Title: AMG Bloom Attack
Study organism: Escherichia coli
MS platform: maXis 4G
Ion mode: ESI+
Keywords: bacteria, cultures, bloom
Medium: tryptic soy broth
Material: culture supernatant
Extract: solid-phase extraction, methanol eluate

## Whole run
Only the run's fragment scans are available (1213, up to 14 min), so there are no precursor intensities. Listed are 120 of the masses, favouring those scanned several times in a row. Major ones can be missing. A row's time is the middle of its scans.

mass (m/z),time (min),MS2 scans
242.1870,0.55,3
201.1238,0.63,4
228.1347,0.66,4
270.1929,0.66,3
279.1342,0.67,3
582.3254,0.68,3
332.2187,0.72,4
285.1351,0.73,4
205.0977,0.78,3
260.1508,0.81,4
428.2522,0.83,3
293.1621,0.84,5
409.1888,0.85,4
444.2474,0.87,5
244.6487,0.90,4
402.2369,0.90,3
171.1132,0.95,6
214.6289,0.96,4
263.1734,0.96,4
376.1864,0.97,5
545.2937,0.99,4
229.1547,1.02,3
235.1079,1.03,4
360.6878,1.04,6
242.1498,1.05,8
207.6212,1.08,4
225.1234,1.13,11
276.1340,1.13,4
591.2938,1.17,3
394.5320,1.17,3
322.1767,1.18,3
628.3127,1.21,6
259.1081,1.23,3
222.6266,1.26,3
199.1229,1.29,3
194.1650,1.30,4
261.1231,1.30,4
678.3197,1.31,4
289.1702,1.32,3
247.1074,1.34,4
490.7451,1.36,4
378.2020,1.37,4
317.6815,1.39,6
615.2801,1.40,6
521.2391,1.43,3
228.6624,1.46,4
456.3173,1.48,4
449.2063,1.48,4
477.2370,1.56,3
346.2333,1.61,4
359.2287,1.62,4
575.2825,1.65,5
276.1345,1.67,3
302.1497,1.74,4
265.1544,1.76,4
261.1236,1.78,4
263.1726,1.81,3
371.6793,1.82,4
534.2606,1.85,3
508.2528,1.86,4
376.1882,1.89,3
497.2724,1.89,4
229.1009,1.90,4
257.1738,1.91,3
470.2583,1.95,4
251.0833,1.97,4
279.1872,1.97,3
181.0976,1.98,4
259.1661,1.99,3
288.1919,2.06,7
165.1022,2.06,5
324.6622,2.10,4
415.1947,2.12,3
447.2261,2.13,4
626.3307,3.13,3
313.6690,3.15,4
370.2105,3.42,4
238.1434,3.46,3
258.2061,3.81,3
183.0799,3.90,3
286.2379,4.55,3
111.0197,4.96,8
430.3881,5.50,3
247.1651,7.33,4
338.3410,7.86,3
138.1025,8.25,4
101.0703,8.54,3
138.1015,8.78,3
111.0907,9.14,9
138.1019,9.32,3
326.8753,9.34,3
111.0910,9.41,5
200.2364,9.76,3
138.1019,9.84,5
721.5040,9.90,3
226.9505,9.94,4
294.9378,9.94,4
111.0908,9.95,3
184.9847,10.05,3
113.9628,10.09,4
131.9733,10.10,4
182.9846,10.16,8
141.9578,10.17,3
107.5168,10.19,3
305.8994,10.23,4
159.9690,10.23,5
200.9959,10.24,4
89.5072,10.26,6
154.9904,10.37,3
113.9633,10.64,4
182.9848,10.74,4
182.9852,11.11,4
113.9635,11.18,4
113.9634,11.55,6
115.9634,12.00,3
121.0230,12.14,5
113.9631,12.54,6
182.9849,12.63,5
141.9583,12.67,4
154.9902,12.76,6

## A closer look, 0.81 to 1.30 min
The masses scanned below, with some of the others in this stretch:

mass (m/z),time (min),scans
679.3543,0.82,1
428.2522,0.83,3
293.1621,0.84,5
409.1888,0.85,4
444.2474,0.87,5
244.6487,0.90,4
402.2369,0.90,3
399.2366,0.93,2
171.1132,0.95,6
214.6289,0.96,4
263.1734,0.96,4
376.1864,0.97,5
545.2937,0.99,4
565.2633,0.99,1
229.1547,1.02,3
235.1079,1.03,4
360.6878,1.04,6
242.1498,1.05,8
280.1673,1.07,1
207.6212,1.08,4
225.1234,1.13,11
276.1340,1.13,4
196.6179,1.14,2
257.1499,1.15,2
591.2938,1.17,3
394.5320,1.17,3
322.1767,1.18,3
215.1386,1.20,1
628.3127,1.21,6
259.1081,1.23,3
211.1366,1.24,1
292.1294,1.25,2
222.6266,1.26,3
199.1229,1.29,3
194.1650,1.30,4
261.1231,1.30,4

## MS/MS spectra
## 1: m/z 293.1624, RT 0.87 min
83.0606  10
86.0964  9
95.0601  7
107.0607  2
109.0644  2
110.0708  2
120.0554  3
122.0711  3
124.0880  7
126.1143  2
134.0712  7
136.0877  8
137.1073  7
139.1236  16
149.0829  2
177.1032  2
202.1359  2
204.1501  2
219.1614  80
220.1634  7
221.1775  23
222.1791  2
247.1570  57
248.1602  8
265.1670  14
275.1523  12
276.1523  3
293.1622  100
Assigned product ions: 275.1523 C14H19N4O2+, 265.1670 C13H21N4O2+, 247.1570 C13H19N4O+, 221.1775 C12H21N4+, 139.1236 C8H15N2+, 83.0606 C4H7N2+. The ion is C14H21N4O3+.
Structure candidates for C14H20N4O3 [M+H]+, most likely first:
- CC(C)CC1NC=CN(C(Cc2cnc[nH]2)C(=O)O)C1=O (in silico), p=0.10
- none of these, p=0.90

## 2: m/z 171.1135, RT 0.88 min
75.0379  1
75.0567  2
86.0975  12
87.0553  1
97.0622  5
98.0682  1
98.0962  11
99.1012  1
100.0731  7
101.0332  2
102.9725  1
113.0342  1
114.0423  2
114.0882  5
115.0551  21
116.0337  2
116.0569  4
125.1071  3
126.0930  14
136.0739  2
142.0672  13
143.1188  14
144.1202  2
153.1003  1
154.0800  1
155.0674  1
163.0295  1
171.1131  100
The ion is C8H15N2O2+. A better scan would help confirm this.

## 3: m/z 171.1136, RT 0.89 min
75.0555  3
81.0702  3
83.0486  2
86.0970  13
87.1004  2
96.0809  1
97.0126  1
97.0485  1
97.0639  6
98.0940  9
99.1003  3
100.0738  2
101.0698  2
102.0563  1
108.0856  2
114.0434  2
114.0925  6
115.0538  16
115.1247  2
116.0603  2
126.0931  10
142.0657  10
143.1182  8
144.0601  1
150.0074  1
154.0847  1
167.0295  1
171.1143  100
The ion is C8H15N2O2+. A better scan would help confirm this.

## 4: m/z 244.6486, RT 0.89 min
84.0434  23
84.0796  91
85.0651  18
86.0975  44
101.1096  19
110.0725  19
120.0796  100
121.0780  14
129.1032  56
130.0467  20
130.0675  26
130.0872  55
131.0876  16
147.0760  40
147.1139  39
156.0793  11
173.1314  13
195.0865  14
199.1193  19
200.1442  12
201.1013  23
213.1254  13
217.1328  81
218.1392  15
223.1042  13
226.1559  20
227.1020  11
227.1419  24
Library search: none. No confident formula.

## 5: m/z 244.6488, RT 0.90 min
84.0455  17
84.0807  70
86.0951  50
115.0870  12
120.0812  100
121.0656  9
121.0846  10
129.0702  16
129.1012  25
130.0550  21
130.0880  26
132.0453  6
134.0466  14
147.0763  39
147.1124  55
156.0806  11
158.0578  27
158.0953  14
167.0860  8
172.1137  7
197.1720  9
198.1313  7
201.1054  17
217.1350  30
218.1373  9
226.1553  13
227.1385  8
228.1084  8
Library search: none. No confident formula.

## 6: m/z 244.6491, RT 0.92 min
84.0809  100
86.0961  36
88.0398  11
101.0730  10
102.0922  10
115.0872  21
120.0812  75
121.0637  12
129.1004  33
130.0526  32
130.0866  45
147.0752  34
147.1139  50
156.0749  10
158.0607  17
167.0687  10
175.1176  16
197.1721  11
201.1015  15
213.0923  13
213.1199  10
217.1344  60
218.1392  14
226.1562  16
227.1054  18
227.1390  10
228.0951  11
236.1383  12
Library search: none. No confident formula.

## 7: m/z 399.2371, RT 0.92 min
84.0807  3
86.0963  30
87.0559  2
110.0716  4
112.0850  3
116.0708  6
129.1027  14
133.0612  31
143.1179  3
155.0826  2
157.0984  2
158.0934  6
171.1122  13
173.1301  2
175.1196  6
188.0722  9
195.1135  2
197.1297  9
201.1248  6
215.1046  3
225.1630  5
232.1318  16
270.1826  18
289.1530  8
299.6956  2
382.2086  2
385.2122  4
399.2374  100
Tentative composition C17H31N6O5+.

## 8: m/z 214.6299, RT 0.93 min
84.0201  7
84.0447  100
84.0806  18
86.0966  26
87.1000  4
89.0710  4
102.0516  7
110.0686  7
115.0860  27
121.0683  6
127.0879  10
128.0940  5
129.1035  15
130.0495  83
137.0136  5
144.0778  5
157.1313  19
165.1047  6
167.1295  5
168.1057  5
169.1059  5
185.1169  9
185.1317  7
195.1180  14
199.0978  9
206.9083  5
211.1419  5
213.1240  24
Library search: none. No confident formula.

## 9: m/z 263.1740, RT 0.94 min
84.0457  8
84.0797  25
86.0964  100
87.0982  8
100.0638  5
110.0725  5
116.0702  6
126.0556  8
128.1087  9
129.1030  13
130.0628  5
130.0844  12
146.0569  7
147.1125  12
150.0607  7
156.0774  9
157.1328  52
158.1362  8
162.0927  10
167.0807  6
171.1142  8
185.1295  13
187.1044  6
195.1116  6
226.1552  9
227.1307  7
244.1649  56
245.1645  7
Tentative composition C15H23N2O2+. A better scan would help confirm this.

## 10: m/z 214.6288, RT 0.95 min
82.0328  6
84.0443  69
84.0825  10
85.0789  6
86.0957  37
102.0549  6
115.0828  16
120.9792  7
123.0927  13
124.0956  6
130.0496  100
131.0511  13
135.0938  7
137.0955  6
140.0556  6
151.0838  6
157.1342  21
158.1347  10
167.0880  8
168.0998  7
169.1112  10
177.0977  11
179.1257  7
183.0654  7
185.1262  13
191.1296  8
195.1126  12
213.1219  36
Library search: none. No confident formula.

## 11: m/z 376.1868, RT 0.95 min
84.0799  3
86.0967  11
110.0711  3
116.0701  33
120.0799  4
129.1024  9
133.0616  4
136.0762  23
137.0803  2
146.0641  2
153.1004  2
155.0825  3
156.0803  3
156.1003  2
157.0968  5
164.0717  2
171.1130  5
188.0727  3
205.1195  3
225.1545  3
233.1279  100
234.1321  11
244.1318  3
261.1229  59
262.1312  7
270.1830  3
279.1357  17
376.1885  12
Fragment formulas: 261.1229 C14H17N2O3+, 233.1279 C13H17N2O2+, 136.0762 C8H10NO+, 129.1024 C6H13N2O+, 116.0701 C5H10NO2+, 86.0967 C5H12N+. [M+H]+ of C19H25N3O5; probably Pro-Tyr-Pro, O=C(NC(Cc1ccc(O)cc1)C(=O)N1CCCC1C(=O)O)C1CCCN1 or a near isomer.

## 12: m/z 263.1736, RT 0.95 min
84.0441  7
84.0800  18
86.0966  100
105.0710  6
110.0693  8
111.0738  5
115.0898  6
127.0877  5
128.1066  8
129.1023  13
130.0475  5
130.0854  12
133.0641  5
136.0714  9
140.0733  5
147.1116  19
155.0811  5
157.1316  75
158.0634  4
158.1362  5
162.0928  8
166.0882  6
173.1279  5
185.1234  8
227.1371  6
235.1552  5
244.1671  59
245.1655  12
Tentative composition C15H23N2O2+. A better scan would help confirm this.

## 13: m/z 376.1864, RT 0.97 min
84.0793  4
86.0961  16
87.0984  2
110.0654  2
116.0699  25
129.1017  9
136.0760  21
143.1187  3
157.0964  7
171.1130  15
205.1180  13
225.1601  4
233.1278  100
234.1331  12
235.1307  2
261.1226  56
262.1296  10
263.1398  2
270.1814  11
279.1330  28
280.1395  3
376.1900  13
Fragments: 279.1330 C14H19N2O4+, 261.1226 C14H17N2O3+, 233.1278 C13H17N2O2+, 136.0760 C8H10NO+, 116.0699 C5H10NO2+, 86.0961 C5H12N+. [M+H]+ of C19H25N3O5; probably Pro-Tyr-Pro, O=C(NC(Cc1ccc(O)cc1)C(=O)N1CCCC1C(=O)O)C1CCCN1 or a near isomer.

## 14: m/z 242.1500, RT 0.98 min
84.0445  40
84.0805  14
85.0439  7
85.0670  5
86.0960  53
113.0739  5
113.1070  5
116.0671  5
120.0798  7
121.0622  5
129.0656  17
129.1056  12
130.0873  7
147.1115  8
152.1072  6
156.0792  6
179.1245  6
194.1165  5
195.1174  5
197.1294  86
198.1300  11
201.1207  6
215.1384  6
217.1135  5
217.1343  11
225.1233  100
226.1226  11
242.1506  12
[M+H]+ of C11H19N3O3; a weak lead is CC(C)CC1NC(=O)C(CCC(N)=O)NC1=O or something close to it. Likely class: Carboxylic acids and derivatives.

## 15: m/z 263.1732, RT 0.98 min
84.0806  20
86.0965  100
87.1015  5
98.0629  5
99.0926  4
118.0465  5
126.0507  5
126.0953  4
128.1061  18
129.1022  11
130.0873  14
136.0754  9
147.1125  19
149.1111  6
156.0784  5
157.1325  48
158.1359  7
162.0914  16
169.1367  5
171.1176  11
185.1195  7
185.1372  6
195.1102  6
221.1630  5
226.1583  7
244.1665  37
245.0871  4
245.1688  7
Tentative composition C15H23N2O2+. A better scan would help confirm this.

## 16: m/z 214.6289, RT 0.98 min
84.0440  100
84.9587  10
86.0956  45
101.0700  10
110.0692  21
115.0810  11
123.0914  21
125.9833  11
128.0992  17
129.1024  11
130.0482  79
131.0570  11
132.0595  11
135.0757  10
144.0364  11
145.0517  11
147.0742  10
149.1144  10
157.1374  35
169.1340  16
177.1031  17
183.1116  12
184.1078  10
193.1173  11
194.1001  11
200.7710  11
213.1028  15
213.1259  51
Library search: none. No confident formula.

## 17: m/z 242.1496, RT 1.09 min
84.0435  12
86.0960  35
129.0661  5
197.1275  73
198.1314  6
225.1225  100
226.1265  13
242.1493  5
[M+H]+ of C11H19N3O3; a weak lead is CC(C)CC1NC(=O)C(CCC(N)=O)NC1=O or something close to it. Likely class: Carboxylic acids and derivatives.

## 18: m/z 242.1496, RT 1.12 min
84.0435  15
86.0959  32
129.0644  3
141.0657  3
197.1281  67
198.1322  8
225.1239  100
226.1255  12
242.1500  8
[M+H]+ of C11H19N3O3; a weak lead is CC(C)CC1NC(=O)C(CCC(N)=O)NC1=O or something close to it. Likely class: Carboxylic acids and derivatives.

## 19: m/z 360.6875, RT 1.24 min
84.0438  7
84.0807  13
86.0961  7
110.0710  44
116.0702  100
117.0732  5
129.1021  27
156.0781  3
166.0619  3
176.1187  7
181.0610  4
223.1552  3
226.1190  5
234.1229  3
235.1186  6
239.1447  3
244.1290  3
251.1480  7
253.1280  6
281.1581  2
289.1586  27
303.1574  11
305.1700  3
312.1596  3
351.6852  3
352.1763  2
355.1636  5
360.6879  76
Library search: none. No confident formula. By mass alone: 116.0702 C5H10NO2+, 86.0961 C5H12N+, 84.0807 C5H10N+.

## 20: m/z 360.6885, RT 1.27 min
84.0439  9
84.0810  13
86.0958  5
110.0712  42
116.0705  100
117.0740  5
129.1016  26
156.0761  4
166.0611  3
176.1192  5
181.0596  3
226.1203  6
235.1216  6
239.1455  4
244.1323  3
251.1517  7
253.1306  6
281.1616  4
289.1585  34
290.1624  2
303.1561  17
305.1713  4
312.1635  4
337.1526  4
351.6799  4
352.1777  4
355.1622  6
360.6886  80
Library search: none. No confident formula. By mass alone: 116.0705 C5H10NO2+, 86.0958 C5H12N+, 84.0810 C5H10N+.

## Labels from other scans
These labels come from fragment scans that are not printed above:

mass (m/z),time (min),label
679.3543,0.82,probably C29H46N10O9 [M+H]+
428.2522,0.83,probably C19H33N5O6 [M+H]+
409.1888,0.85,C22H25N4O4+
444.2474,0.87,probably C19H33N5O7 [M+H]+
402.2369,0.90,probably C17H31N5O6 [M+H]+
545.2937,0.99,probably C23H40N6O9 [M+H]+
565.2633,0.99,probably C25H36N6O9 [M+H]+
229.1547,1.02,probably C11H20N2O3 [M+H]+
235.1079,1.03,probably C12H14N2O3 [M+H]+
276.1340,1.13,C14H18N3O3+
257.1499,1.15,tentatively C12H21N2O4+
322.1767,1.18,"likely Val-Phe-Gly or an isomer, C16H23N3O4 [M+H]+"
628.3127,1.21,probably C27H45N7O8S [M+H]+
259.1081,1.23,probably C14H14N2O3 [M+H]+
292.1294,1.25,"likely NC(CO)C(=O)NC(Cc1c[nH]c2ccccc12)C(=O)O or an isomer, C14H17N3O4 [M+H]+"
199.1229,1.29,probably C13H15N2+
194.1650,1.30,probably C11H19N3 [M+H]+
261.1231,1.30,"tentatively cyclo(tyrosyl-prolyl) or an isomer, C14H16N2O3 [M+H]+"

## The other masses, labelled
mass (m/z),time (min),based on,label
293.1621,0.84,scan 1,C14H21N4O3+
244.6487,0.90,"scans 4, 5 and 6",not assigned
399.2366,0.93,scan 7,tentatively C17H31N6O5+
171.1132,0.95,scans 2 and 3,probably C8H15N2O2+
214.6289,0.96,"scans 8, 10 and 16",not assigned
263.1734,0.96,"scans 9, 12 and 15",tentatively C15H23N2O2+
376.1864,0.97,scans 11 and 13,"likely Pro-Tyr-Pro or an isomer, C19H25N3O5 [M+H]+"
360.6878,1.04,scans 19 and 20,not assigned
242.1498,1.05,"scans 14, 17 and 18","tentatively CC(C)CC1NC(=O)C(CCC(N)=O)NC1=O or an isomer, C11H19N3O3 [M+H]+"
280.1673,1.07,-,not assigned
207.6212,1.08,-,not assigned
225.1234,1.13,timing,probably [M+H-NH3]+ of the molecule that gives 242.1498 (tentatively CC(C)CC1NC(=O)C(CCC(N)=O)NC1=O or an isomer)
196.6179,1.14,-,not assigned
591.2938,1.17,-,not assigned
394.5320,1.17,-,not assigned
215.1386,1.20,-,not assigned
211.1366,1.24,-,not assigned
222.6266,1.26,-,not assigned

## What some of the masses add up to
- At 1.05 min, 2 masses probably come from one molecule, tentatively CC(C)CC1NC(=O)C(CCC(N)=O)NC1=O or an isomer (C11H19N3O3): 242.1498 [M+H]+ and 225.1234 [M+H-NH3]+.